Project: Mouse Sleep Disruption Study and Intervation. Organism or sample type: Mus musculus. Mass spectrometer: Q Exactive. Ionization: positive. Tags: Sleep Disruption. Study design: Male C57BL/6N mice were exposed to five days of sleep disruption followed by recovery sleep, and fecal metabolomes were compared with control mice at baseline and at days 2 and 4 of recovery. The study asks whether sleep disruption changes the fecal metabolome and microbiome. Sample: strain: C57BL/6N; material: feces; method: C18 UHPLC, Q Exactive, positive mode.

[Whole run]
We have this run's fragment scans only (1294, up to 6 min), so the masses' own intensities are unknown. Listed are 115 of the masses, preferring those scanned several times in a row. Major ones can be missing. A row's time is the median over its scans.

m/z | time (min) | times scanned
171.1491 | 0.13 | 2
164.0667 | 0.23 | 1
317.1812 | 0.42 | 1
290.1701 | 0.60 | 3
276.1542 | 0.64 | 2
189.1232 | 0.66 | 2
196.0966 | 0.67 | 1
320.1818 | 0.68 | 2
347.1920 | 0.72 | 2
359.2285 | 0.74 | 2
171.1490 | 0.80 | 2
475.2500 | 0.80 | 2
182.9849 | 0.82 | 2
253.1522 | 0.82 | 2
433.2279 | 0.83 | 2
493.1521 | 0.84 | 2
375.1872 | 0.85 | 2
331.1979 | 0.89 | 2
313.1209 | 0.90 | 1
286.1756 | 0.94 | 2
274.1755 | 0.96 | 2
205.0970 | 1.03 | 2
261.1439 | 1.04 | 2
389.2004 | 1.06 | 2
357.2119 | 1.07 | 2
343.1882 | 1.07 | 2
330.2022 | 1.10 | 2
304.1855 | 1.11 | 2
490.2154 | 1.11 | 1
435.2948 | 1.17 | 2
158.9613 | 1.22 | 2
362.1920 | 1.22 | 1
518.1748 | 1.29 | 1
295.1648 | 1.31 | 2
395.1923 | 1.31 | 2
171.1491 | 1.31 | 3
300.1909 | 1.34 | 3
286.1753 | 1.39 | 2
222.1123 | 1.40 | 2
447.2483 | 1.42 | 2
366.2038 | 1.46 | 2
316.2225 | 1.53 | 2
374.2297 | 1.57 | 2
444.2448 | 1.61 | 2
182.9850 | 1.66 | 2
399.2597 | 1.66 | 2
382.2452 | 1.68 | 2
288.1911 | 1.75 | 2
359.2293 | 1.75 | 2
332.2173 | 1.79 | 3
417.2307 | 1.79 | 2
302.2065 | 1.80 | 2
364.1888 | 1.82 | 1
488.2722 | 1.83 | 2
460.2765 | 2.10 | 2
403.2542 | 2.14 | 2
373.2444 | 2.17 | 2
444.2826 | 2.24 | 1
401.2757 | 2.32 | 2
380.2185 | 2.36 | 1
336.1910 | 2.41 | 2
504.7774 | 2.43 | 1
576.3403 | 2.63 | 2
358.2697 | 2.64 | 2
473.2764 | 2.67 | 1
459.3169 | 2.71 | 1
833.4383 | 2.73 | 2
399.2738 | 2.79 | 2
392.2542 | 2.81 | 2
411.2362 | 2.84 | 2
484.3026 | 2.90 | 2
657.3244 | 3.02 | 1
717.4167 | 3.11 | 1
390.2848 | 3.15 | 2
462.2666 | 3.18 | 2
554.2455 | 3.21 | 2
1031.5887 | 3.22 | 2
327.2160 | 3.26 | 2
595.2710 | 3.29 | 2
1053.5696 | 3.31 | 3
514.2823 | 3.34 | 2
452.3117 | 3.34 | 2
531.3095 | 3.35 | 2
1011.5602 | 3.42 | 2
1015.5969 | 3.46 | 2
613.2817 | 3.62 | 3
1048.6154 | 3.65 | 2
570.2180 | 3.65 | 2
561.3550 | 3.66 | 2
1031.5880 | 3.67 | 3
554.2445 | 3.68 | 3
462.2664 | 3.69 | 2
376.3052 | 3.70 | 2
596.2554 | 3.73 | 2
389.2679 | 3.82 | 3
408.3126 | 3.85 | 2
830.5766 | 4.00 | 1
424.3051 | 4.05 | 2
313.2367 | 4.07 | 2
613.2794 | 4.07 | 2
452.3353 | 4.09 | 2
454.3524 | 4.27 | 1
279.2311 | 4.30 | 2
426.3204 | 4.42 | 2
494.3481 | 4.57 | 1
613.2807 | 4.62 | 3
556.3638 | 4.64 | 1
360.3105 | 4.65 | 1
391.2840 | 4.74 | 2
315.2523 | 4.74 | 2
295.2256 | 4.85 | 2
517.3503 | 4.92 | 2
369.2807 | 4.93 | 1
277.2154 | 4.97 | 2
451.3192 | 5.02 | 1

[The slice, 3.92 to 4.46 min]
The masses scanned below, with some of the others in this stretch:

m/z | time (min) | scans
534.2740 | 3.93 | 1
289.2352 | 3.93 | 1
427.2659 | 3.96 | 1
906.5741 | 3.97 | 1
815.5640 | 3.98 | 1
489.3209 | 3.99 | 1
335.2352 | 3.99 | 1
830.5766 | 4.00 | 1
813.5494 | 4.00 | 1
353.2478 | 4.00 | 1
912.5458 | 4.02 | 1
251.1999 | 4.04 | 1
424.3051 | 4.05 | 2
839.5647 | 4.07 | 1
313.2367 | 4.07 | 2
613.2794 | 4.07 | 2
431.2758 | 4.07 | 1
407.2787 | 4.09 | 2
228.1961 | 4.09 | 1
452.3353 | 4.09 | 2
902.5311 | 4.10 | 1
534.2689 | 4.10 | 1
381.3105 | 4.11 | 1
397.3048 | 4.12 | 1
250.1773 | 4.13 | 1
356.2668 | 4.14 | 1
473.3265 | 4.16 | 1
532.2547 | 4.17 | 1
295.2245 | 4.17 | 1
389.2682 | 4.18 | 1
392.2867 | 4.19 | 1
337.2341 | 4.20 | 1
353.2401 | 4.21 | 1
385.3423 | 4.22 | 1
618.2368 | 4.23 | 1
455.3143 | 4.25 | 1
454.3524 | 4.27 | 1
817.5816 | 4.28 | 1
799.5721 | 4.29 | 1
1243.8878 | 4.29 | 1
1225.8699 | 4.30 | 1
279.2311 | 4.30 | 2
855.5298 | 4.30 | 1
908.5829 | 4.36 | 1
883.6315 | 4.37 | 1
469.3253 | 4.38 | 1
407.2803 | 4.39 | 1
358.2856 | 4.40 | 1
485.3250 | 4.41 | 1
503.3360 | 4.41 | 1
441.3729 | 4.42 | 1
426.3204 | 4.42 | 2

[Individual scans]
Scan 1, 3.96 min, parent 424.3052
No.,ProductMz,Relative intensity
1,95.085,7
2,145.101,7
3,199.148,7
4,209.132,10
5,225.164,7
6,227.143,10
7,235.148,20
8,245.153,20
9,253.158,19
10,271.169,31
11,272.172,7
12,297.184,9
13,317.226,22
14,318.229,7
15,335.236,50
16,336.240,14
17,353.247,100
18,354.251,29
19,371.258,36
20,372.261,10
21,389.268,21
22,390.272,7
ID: Tentatively 7-Ketodeoxycholic acid, CC(CCC(=O)O)C1CCC2C3C(=O)CC4CC(O)CCC4(C)C3CC(O)C12C (C24H38O5, [M+NH4]+).
Assigned peaks:
- 95.085 C7H11+
- 145.101 C11H13+
- 199.148 C15H19+
- 209.132 C16H17+
- 225.164 C17H21+
- 227.143 C16H19O+
- 335.236 C24H31O+
- 353.247 C24H33O2+
- 371.258 C24H35O3+ loss of 2 H2O + NH3
- 389.268 C24H37O4+ loss of H2O + NH3
Candidates for C24H38O5 [M+NH4]+, with the chance of each:
- 67% 7-Ketodeoxycholic acid, CC(CCC(=O)O)C1CCC2C3C(=O)CC4CC(O)CCC4(C)C3CC(O)C12C
- 33% something else

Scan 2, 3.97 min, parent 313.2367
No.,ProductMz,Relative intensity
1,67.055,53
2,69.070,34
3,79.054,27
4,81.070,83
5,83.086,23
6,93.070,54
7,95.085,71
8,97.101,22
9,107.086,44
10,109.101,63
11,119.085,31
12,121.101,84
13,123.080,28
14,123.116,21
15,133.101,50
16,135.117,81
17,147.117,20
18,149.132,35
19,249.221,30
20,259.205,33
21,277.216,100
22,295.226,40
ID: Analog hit: FA 18:2;O3 | [M+H-H2O]+ | delta +2.0157 | +H2. Ion formula C18H33O4+. Reads as two more hydrogens (a reduced form). The scaffold is a hypothesis.
Assigned peaks:
- 67.055 C5H7+
- 69.070 C5H9+
- 79.054 C6H7+
- 81.070 C6H9+
- 83.086 C6H11+
- 93.070 C7H9+
- 95.085 C7H11+
- 97.101 C7H13+
- 107.086 C8H11+
- 109.101 C8H13+
- 119.085 C9H11+
- 121.101 C9H13+
- 123.080 C8H11O+
- 123.116 C9H15+
- 133.101 C10H13+
- 135.117 C10H15+
- 147.117 C11H15+
- 149.132 C11H17+
- 259.205 C18H27O+ loss of 3 H2O
- 277.216 C18H29O2+ loss of 2 H2O
- 295.226 C18H31O3+ loss of H2O

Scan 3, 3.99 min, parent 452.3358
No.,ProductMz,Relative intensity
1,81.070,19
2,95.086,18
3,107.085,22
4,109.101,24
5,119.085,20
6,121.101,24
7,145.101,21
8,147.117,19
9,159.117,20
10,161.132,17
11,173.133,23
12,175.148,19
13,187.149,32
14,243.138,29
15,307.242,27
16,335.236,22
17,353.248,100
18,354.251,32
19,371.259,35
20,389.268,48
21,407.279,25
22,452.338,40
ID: Likely formula C26H42O5 ([M+NH4]+, ion C26H46NO5+). Likely class: Steroids and steroid derivatives.
Assigned peaks:
- 81.070 C6H9+
- 95.086 C7H11+
- 107.085 C8H11+
- 109.101 C8H13+
- 119.085 C9H11+
- 121.101 C9H13+
- 145.101 C11H13+
- 147.117 C11H15+
- 159.117 C12H15+
- 161.132 C12H17+
- 173.133 C13H17+
- 175.148 C13H19+
- 187.149 C14H19+
- 243.138 C16H19O2+
- 307.242 C23H31+
- 335.236 C24H31O+
- 353.248 C24H33O2+
- 371.259 C24H35O3+
- 389.268 C24H37O4+
- 407.279 C24H39O5+ loss of C2H7N
- 452.338 C26H46NO5+ precursor
Candidates for C26H42O5 [M+NH4]+, with the chance of each:
- 19% CCOC(=O)CCC(C)C1CCC2C3C(O)CC4CC(O)CCC4(C)C3CC(=O)C12C (in silico)
- 3% COC(=O)CCC(C)C1CCC2C3C(OC)CC4CC(O)CCC4(C)C3CC(=O)C12C
- 78% something else

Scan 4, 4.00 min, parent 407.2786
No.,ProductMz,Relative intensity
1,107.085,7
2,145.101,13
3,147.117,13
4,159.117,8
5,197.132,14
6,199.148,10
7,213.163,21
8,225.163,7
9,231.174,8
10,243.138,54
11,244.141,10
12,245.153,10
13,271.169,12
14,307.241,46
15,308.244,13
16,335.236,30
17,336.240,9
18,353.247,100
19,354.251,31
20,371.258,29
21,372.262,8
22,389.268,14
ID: Elutes with scan 1, and the two masses fit one molecule, C24H38O5, as [M+NH4]+ there and [M+H]+ here. From this scan alone: Level 2: 3-alpha-7-beta-12-keto | C24H38O5 | [M+H]+ | CC(CCC(=O)O)C1CCC2C3C(O)CC4CC(O)CCC4(C)C3CC(=O)C12C.
Assigned peaks:
- 107.085 C8H11+
- 145.101 C11H13+
- 147.117 C11H15+
- 159.117 C12H15+
- 197.132 C15H17+
- 199.148 C15H19+
- 213.163 C16H21+
- 231.174 C16H23O+
- 245.153 C16H21O2+
- 307.241 C23H31+
- 335.236 C24H31O+
- 353.247 C24H33O2+ loss of 3 H2O
- 371.258 C24H35O3+ loss of 2 H2O
- 389.268 C24H37O4+ loss of H2O

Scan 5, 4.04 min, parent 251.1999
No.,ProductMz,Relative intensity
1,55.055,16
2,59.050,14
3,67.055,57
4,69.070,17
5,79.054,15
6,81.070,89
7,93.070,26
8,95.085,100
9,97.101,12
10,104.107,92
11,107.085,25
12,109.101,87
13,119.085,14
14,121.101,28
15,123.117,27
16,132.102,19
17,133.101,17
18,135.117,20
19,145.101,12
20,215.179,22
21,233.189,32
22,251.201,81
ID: Composition C16H27O2+; not identified further.
Assigned peaks:
- 55.055 C4H7+
- 59.050 C3H7O+
- 67.055 C5H7+
- 69.070 C5H9+
- 79.054 C6H7+
- 81.070 C6H9+
- 93.070 C7H9+
- 95.085 C7H11+
- 97.101 C7H13+
- 107.085 C8H11+
- 109.101 C8H13+
- 119.085 C9H11+
- 121.101 C9H13+
- 123.117 C9H15+
- 133.101 C10H13+
- 135.117 C10H15+
- 215.179 C16H23+ loss of 2 H2O
- 233.189 C16H25O+ loss of H2O
- 251.201 C16H27O2+ precursor

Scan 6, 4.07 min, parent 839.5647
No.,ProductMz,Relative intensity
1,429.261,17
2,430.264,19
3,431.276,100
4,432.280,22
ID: Composition C48H80NaO10+; not identified further. Likely class: Steroids and steroid derivatives.

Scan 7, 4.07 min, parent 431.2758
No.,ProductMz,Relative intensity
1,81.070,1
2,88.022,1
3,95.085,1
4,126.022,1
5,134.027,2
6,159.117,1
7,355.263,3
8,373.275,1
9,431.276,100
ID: Composition C24H40NaO5+; not identified further.
Assigned peaks:
- 81.070 C6H9+
- 95.085 C7H11+
- 159.117 C12H15+
- 355.263 C24H35O2+
- 373.275 C24H37O3+
- 431.276 C24H40NaO5+ precursor

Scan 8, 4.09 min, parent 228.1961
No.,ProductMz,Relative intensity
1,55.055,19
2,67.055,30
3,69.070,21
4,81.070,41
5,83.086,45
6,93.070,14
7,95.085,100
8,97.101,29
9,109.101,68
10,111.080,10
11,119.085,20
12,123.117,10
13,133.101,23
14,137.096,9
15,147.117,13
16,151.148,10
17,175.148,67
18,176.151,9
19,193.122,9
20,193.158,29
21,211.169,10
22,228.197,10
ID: Composition C13H26NO2+; not identified further. Likely class: Fatty Acyls.
Assigned peaks:
- 55.055 C4H7+
- 67.055 C5H7+
- 69.070 C5H9+
- 81.070 C6H9+
- 83.086 C6H11+
- 93.070 C7H9+
- 95.085 C7H11+
- 97.101 C7H13+
- 109.101 C8H13+
- 111.080 C7H11O+
- 119.085 C9H11+
- 123.117 C9H15+
- 133.101 C10H13+
- 147.117 C11H15+
- 151.148 C11H19+ loss of C2H7NO2
- 175.148 C13H19+ loss of 2 H2O + NH3
- 193.158 C13H21O+ loss of H2O + NH3
- 211.169 C13H23O2+ loss of NH3
- 228.197 C13H26NO2+ precursor

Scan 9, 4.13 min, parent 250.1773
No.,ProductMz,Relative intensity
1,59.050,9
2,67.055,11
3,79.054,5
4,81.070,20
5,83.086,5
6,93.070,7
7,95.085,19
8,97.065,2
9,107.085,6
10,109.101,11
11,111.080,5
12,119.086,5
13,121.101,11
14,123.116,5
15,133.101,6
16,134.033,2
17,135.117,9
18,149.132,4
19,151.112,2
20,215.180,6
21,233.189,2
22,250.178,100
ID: Tentatively 13-aminotridec-8-enoic acid, NCCCCC=CCCCCCCC(=O)O or a related isomer (C13H25NO2, [M+Na]+). Another ion of the same compound would help confirm this.
Assigned peaks:
- 59.050 C3H7O+
- 67.055 C5H7+
- 79.054 C6H7+
- 81.070 C6H9+
- 83.086 C6H11+
- 93.070 C7H9+
- 95.085 C7H11+
- 97.065 C6H9O+
- 107.085 C8H11+
- 109.101 C8H13+
- 111.080 C7H11O+
- 119.086 C9H11+
- 121.101 C9H13+
- 123.116 C9H15+
- 133.101 C10H13+
- 135.117 C10H15+
- 149.132 C11H17+
- 151.112 C10H15O+
- 250.178 C13H25NNaO2+ precursor

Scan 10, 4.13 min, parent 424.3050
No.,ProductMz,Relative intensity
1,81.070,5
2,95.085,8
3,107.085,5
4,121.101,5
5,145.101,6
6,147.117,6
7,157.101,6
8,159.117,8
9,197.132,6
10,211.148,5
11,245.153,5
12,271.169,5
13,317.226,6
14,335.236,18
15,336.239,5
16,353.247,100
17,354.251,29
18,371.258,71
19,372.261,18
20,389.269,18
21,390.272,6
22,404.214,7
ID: Appears at about the same time as scan 4, and the two masses fit one molecule, C24H38O5, as [M+H]+ there and [M+NH4]+ here. Without that clue: [M+NH4]+ of C24H38O5; probably 3-Dehydrocholic acid, CC(CCC(=O)O)C1CCC2C3C(O)CC4CC(=O)CCC4(C)C3CC(O)C12C or a near isomer. Likely class: Steroids and steroid derivatives.
Assigned peaks:
- 81.070 C6H9+
- 95.085 C7H11+
- 107.085 C8H11+
- 121.101 C9H13+
- 145.101 C11H13+
- 147.117 C11H15+
- 157.101 C12H13+
- 159.117 C12H15+
- 197.132 C15H17+
- 211.148 C16H19+
- 335.236 C24H31O+
- 353.247 C24H33O2+
- 371.258 C24H35O3+ loss of 2 H2O + NH3
- 389.269 C24H37O4+ loss of H2O + NH3
Candidates for C24H38O5 [M+NH4]+, with the chance of each:
- 38% 3-Dehydrocholic acid, CC(CCC(=O)O)C1CCC2C3C(O)CC4CC(=O)CCC4(C)C3CC(O)C12C
- 62% something else

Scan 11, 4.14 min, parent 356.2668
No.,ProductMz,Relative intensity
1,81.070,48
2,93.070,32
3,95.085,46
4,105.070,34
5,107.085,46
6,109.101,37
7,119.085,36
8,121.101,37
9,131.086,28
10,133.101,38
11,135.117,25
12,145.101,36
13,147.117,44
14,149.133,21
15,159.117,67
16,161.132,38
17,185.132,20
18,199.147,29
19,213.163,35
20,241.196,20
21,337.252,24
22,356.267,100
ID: Best ion formula, uncertain: C24H35O2+. The selected precursor is its M+1 isotope peak.

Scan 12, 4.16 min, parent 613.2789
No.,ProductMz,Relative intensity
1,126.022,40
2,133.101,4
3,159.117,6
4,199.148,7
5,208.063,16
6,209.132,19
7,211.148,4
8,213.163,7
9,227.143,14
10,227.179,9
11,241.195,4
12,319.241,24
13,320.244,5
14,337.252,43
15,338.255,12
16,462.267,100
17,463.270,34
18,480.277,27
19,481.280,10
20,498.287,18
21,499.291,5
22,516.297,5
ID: Tentatively 3-Sulfocholyltaurine, CC(CCC(=O)NCCS(=O)(=O)O)C1CCC2C3C(O)CC4CC(OS(=O)(=O)O)CCC4(C)C3CC(O)C12C or a related isomer (C26H45NO10S2, [M+NH4]+). Likely class: Steroids and steroid derivatives.
Assigned peaks:
- 126.022 C2H8NO3S+
- 133.101 C10H13+
- 159.117 C12H15+
- 199.148 C15H19+
- 208.063 C7H14NO4S+
- 211.148 C16H19+
- 213.163 C16H21+
- 227.143 C16H19O+
- 227.179 C17H23+
- 241.195 C18H25+
- 462.267 C22H40NO9+
- 516.297 C26H46NO7S+ loss of H3NO3S
Candidates for C26H45NO10S2 [M+NH4]+, with the chance of each:
- 24% 3-Sulfocholyltaurine, CC(CCC(=O)NCCS(=O)(=O)O)C1CCC2C3C(O)CC4CC(OS(=O)(=O)O)CCC4(C)C3CC(O)C12C
- 14% CC(CCC(=O)NCCS(=O)(=O)O)C1CCC2C3C(OS(=O)(=O)O)CC4CC(O)CCC4(C)C3CC(O)C12C
- 3% CC(CCC(=O)NCCS(=O)(=O)O)C1CCC2C3C(O)CC4CC(O)CCC4(C)C3CC(OS(=O)(=O)O)C12C (in silico)
- 59% something else

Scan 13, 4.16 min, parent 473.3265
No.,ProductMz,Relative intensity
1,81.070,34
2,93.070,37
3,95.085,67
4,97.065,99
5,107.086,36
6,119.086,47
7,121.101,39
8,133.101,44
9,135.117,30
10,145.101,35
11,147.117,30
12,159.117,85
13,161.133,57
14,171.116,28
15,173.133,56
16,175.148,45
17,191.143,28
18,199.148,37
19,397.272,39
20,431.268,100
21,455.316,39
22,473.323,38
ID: Composition C29H45O5+; not identified further.
Assigned peaks:
- 81.070 C6H9+
- 93.070 C7H9+
- 95.085 C7H11+
- 97.065 C6H9O+
- 107.086 C8H11+
- 119.086 C9H11+
- 121.101 C9H13+
- 133.101 C10H13+
- 135.117 C10H15+
- 145.101 C11H13+
- 147.117 C11H15+
- 159.117 C12H15+
- 161.133 C12H17+
- 171.116 C13H15+
- 173.133 C13H17+
- 175.148 C13H19+
- 191.143 C13H19O+
- 199.148 C15H19+
- 397.272 C26H37O3+ loss of C3H8O2
- 455.316 C29H43O4+ loss of H2O
- 473.323 C29H45O5+ precursor

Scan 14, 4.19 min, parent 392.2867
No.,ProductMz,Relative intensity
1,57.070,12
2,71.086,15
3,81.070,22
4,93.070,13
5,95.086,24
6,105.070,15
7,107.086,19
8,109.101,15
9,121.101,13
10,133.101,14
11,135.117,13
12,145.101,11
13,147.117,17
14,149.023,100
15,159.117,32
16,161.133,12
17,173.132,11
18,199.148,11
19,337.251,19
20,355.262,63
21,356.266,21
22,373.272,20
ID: Small ions: 173.132 C13H17+, 161.133 C12H17+, 159.117 C12H15+, 147.117 C11H15+, 145.101 C11H13+, 135.117 C10H15+, 133.101 C10H13+, 121.101 C9H13+, 109.101 C8H13+, 107.086 C8H11+, 105.070 C8H9+, 95.086 C7H11+, 93.070 C7H9+, 81.070 C6H9+, 71.086 C5H11+, 57.070 C4H9+.

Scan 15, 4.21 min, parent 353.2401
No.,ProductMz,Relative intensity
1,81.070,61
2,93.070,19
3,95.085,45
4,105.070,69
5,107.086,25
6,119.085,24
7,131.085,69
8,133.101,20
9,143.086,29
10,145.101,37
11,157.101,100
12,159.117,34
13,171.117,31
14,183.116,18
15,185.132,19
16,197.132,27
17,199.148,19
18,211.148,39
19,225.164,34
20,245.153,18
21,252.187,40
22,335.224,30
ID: Small ions: 145.101 C11H13+, 143.086 C11H11+, 133.101 C10H13+, 131.085 C10H11+, 119.085 C9H11+, 107.086 C8H11+, 105.070 C8H9+, 95.085 C7H11+, 93.070 C7H9+, 81.070 C6H9+.

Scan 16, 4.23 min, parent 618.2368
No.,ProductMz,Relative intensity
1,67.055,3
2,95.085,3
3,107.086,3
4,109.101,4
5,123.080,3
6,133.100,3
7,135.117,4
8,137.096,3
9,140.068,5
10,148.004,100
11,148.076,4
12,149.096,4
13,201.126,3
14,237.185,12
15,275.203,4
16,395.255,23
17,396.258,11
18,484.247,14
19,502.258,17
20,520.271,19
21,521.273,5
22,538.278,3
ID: Tentatively 3-Sulfocholyltaurine, CC(CCC(=O)NCCS(=O)(=O)O)C1CCC2C3C(O)CC4CC(OS(=O)(=O)O)CCC4(C)C3CC(O)C12C or a related isomer (C26H45NO10S2, [M+Na]+). Likely class: Steroids and steroid derivatives.
Assigned peaks:
- 109.101 C8H13+
- 135.117 C10H15+
- 140.068 C5H11NNaO2+
- 237.185 C15H25O2+
- 520.271 C26H43NNaO6S+ loss of H2O4S
Candidates for C26H45NO10S2 [M+Na]+, with the chance of each:
- 9% 3-Sulfocholyltaurine, CC(CCC(=O)NCCS(=O)(=O)O)C1CCC2C3C(O)CC4CC(OS(=O)(=O)O)CCC4(C)C3CC(O)C12C
- 9% CC(CCC(=O)NCCS(=O)(=O)O)C1CCC2C3C(OS(=O)(=O)O)CC4CC(O)CCC4(C)C3CC(O)C12C
- 7% CC(CCC(=O)NCCS(=O)(=O)O)C1CCC2C3C(OS(=O)(=O)O)C(O)C4CC(O)CCC4(C)C3CCC12C
- 75% something else

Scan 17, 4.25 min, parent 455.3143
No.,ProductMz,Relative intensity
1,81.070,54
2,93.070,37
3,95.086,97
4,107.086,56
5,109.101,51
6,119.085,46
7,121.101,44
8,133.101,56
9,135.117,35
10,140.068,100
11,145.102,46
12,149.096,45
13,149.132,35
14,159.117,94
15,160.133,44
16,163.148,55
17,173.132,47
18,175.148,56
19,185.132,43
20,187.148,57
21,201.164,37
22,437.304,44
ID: Composition C29H43O4+; not identified further.
Assigned peaks:
- 81.070 C6H9+
- 93.070 C7H9+
- 95.086 C7H11+
- 107.086 C8H11+
- 109.101 C8H13+
- 119.085 C9H11+
- 121.101 C9H13+
- 133.101 C10H13+
- 135.117 C10H15+
- 145.102 C11H13+
- 149.096 C10H13O+
- 149.132 C11H17+
- 159.117 C12H15+
- 163.148 C12H19+
- 173.132 C13H17+
- 175.148 C13H19+
- 185.132 C14H17+
- 187.148 C14H19+
- 201.164 C15H21+
- 437.304 C29H41O3+ loss of H2O

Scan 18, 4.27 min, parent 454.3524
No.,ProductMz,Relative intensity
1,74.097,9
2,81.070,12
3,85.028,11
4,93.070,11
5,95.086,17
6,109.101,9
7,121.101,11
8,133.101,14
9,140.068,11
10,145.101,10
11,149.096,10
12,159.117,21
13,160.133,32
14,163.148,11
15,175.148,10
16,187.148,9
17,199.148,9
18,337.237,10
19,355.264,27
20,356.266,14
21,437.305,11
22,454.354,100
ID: Composition C26H48NO5+; not identified further. This scan alone may not settle the call.
Assigned peaks:
- 81.070 C6H9+
- 85.028 C4H5O2+
- 93.070 C7H9+
- 95.086 C7H11+
- 109.101 C8H13+
- 121.101 C9H13+
- 133.101 C10H13+
- 145.101 C11H13+
- 149.096 C10H13O+
- 159.117 C12H15+
- 160.133 C8H18NO2+
- 163.148 C12H19+
- 175.148 C13H19+
- 187.148 C14H19+
- 199.148 C15H19+
- 337.237 C20H33O4+
- 355.264 C24H35O2+
- 454.354 C26H48NO5+ precursor

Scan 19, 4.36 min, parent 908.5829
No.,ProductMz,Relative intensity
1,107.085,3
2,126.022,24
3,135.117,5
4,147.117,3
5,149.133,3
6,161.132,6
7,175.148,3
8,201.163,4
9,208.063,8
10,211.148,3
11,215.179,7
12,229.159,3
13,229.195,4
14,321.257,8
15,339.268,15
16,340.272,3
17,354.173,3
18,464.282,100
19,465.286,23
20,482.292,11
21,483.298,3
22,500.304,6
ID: Small ions: 161.132 C12H17+, 135.117 C10H15+.

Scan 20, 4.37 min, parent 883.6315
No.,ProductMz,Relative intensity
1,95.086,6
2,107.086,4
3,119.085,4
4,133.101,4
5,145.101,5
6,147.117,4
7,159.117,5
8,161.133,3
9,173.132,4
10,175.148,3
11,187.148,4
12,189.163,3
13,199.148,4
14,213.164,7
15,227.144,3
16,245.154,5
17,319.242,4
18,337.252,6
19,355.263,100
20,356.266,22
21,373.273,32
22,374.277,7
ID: Small ions: 159.117 C12H15+, 145.101 C11H13+, 95.086 C7H11+.

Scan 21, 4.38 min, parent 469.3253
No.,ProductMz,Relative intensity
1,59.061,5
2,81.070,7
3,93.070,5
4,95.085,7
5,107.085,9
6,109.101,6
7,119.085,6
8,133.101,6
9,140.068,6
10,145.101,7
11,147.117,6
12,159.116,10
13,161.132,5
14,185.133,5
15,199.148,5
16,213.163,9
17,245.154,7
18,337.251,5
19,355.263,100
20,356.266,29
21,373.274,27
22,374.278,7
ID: Likely formula C25H41NO6 ([M+NH4]+, ion C25H45N2O6+).
Assigned peaks:
- 59.061 C2H7N2+
- 81.070 C6H9+
- 93.070 C7H9+
- 95.085 C7H11+
- 107.085 C8H11+
- 109.101 C8H13+
- 119.085 C9H11+
- 133.101 C10H13+
- 145.101 C11H13+
- 147.117 C11H15+
- 159.116 C12H15+
- 161.132 C12H17+
- 185.133 C14H17+
- 199.148 C15H19+
- 213.163 C16H21+
- 245.154 C16H21O2+
- 337.251 C24H33O+
- 355.263 C24H35O2+
- 373.274 C24H37O3+
Candidates for C25H41NO6 [M+NH4]+, with the chance of each:
- 22% CC(CCC(=O)O)C1CCC2C3C(O)CC4CC(OC(N)=O)CCC4(C)C3CC(O)C12C (in silico)
- 78% something else

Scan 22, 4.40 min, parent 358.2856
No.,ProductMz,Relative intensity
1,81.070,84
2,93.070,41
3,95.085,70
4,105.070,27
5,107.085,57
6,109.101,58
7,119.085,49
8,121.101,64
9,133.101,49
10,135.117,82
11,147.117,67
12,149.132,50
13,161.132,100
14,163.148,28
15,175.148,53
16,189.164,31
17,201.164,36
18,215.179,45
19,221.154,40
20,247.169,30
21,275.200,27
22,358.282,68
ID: Small ions: 163.148 C12H19+, 161.132 C12H17+, 149.132 C11H17+, 147.117 C11H15+, 135.117 C10H15+, 133.101 C10H13+, 121.101 C9H13+, 119.085 C9H11+, 109.101 C8H13+, 107.085 C8H11+, 105.070 C8H9+, 95.085 C7H11+, 93.070 C7H9+, 81.070 C6H9+. Candidate ion formulas, none certain: C22H36N3O+, score 0.17.

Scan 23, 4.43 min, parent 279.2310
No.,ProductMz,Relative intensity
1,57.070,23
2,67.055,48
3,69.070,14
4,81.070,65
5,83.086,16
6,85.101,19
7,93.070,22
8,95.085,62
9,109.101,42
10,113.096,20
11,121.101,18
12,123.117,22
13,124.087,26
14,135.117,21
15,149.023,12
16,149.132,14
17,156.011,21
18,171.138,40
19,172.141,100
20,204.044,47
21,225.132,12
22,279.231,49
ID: Composition C18H31O2+; not identified further.
Assigned peaks:
- 57.070 C4H9+
- 67.055 C5H7+
- 69.070 C5H9+
- 81.070 C6H9+
- 83.086 C6H11+
- 85.101 C6H13+
- 93.070 C7H9+
- 95.085 C7H11+
- 109.101 C8H13+
- 113.096 C7H13O+
- 121.101 C9H13+
- 123.117 C9H15+
- 135.117 C10H15+
- 149.132 C11H17+
- 171.138 C10H19O2+
- 279.231 C18H31O2+ precursor

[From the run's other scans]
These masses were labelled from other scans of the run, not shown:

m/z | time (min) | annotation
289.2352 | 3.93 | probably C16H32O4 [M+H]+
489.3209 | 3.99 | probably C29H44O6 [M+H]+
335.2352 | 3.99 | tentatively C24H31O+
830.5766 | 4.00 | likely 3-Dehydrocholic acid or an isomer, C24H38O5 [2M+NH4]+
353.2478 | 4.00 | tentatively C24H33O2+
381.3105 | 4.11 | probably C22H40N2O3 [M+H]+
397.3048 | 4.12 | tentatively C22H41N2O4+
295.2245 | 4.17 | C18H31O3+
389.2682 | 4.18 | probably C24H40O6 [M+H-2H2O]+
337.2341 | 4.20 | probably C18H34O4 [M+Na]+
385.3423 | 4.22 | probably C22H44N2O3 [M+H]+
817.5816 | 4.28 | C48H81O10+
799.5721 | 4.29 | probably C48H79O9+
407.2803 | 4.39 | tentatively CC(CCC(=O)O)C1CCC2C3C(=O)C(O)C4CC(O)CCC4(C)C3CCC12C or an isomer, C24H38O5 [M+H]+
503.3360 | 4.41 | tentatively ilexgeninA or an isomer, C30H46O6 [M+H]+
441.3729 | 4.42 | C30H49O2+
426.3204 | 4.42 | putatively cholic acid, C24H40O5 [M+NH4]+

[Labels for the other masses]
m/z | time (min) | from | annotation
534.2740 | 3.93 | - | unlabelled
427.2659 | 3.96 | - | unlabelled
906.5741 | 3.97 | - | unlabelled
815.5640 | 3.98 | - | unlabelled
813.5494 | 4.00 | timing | probably [2M+H]+ of the molecule that gives 830.5766 (likely 3-Dehydrocholic acid or an isomer)
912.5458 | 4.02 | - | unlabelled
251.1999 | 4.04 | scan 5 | C16H27O2+
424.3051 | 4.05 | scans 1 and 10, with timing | likely 3-Dehydrocholic acid or an isomer, C24H38O5 [M+NH4]+, though it may just be [M+NH4]+ of the molecule that gives 407.2787 (putatively 3-alpha-7-beta-12-keto)
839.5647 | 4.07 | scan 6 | C48H80NaO10+
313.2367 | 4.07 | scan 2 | C18H33O4+
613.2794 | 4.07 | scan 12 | tentatively 3-Sulfocholyltaurine or an isomer, C26H45NO10S2 [M+NH4]+
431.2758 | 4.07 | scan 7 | C24H40NaO5+
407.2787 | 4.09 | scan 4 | putatively 3-alpha-7-beta-12-keto, C24H38O5 [M+H]+
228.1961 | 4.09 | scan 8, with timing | probably [M+H]+ of the molecule that gives 250.1773 (tentatively 13-aminotridec-8-enoic acid or an isomer)
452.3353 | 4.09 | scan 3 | probably C26H42O5 [M+NH4]+
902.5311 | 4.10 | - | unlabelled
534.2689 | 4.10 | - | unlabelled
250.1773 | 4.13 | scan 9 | tentatively 13-aminotridec-8-enoic acid or an isomer, C13H25NO2 [M+Na]+
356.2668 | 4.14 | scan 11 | perhaps an isotope peak of C24H35O2+
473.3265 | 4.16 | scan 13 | C29H45O5+
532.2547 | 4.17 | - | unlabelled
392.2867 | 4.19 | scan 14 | unlabelled
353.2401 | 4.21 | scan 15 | unlabelled
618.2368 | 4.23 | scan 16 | tentatively 3-Sulfocholyltaurine or an isomer, C26H45NO10S2 [M+Na]+
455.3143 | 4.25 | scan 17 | C29H43O4+
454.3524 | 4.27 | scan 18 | probably C26H48NO5+
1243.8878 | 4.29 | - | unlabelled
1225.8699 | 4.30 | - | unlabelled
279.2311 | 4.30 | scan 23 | C18H31O2+
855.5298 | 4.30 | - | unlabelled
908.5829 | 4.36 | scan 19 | unlabelled
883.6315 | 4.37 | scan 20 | unlabelled
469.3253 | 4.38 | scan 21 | probably C25H41NO6 [M+NH4]+
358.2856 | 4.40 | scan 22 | unlabelled
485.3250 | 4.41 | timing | probably [M+H-H2O]+ of the molecule that gives 503.3360 (tentatively ilexgeninA or an isomer)

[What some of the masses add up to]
- At 4.00 min, 2 masses probably come from one molecule, likely 3-Dehydrocholic acid or an isomer (C24H38O5): 830.5766 [2M+NH4]+ and 813.5494 [2M+H]+.
- At 4.13 min, 2 masses probably come from one molecule, tentatively 13-aminotridec-8-enoic acid or an isomer (C13H25NO2): 250.1773 [M+Na]+ and 228.1961 [M+H]+.
- At 4.41 min, 2 masses probably come from one molecule, tentatively ilexgeninA or an isomer (C30H46O6): 503.3360 [M+H]+ and 485.3250 [M+H-H2O]+.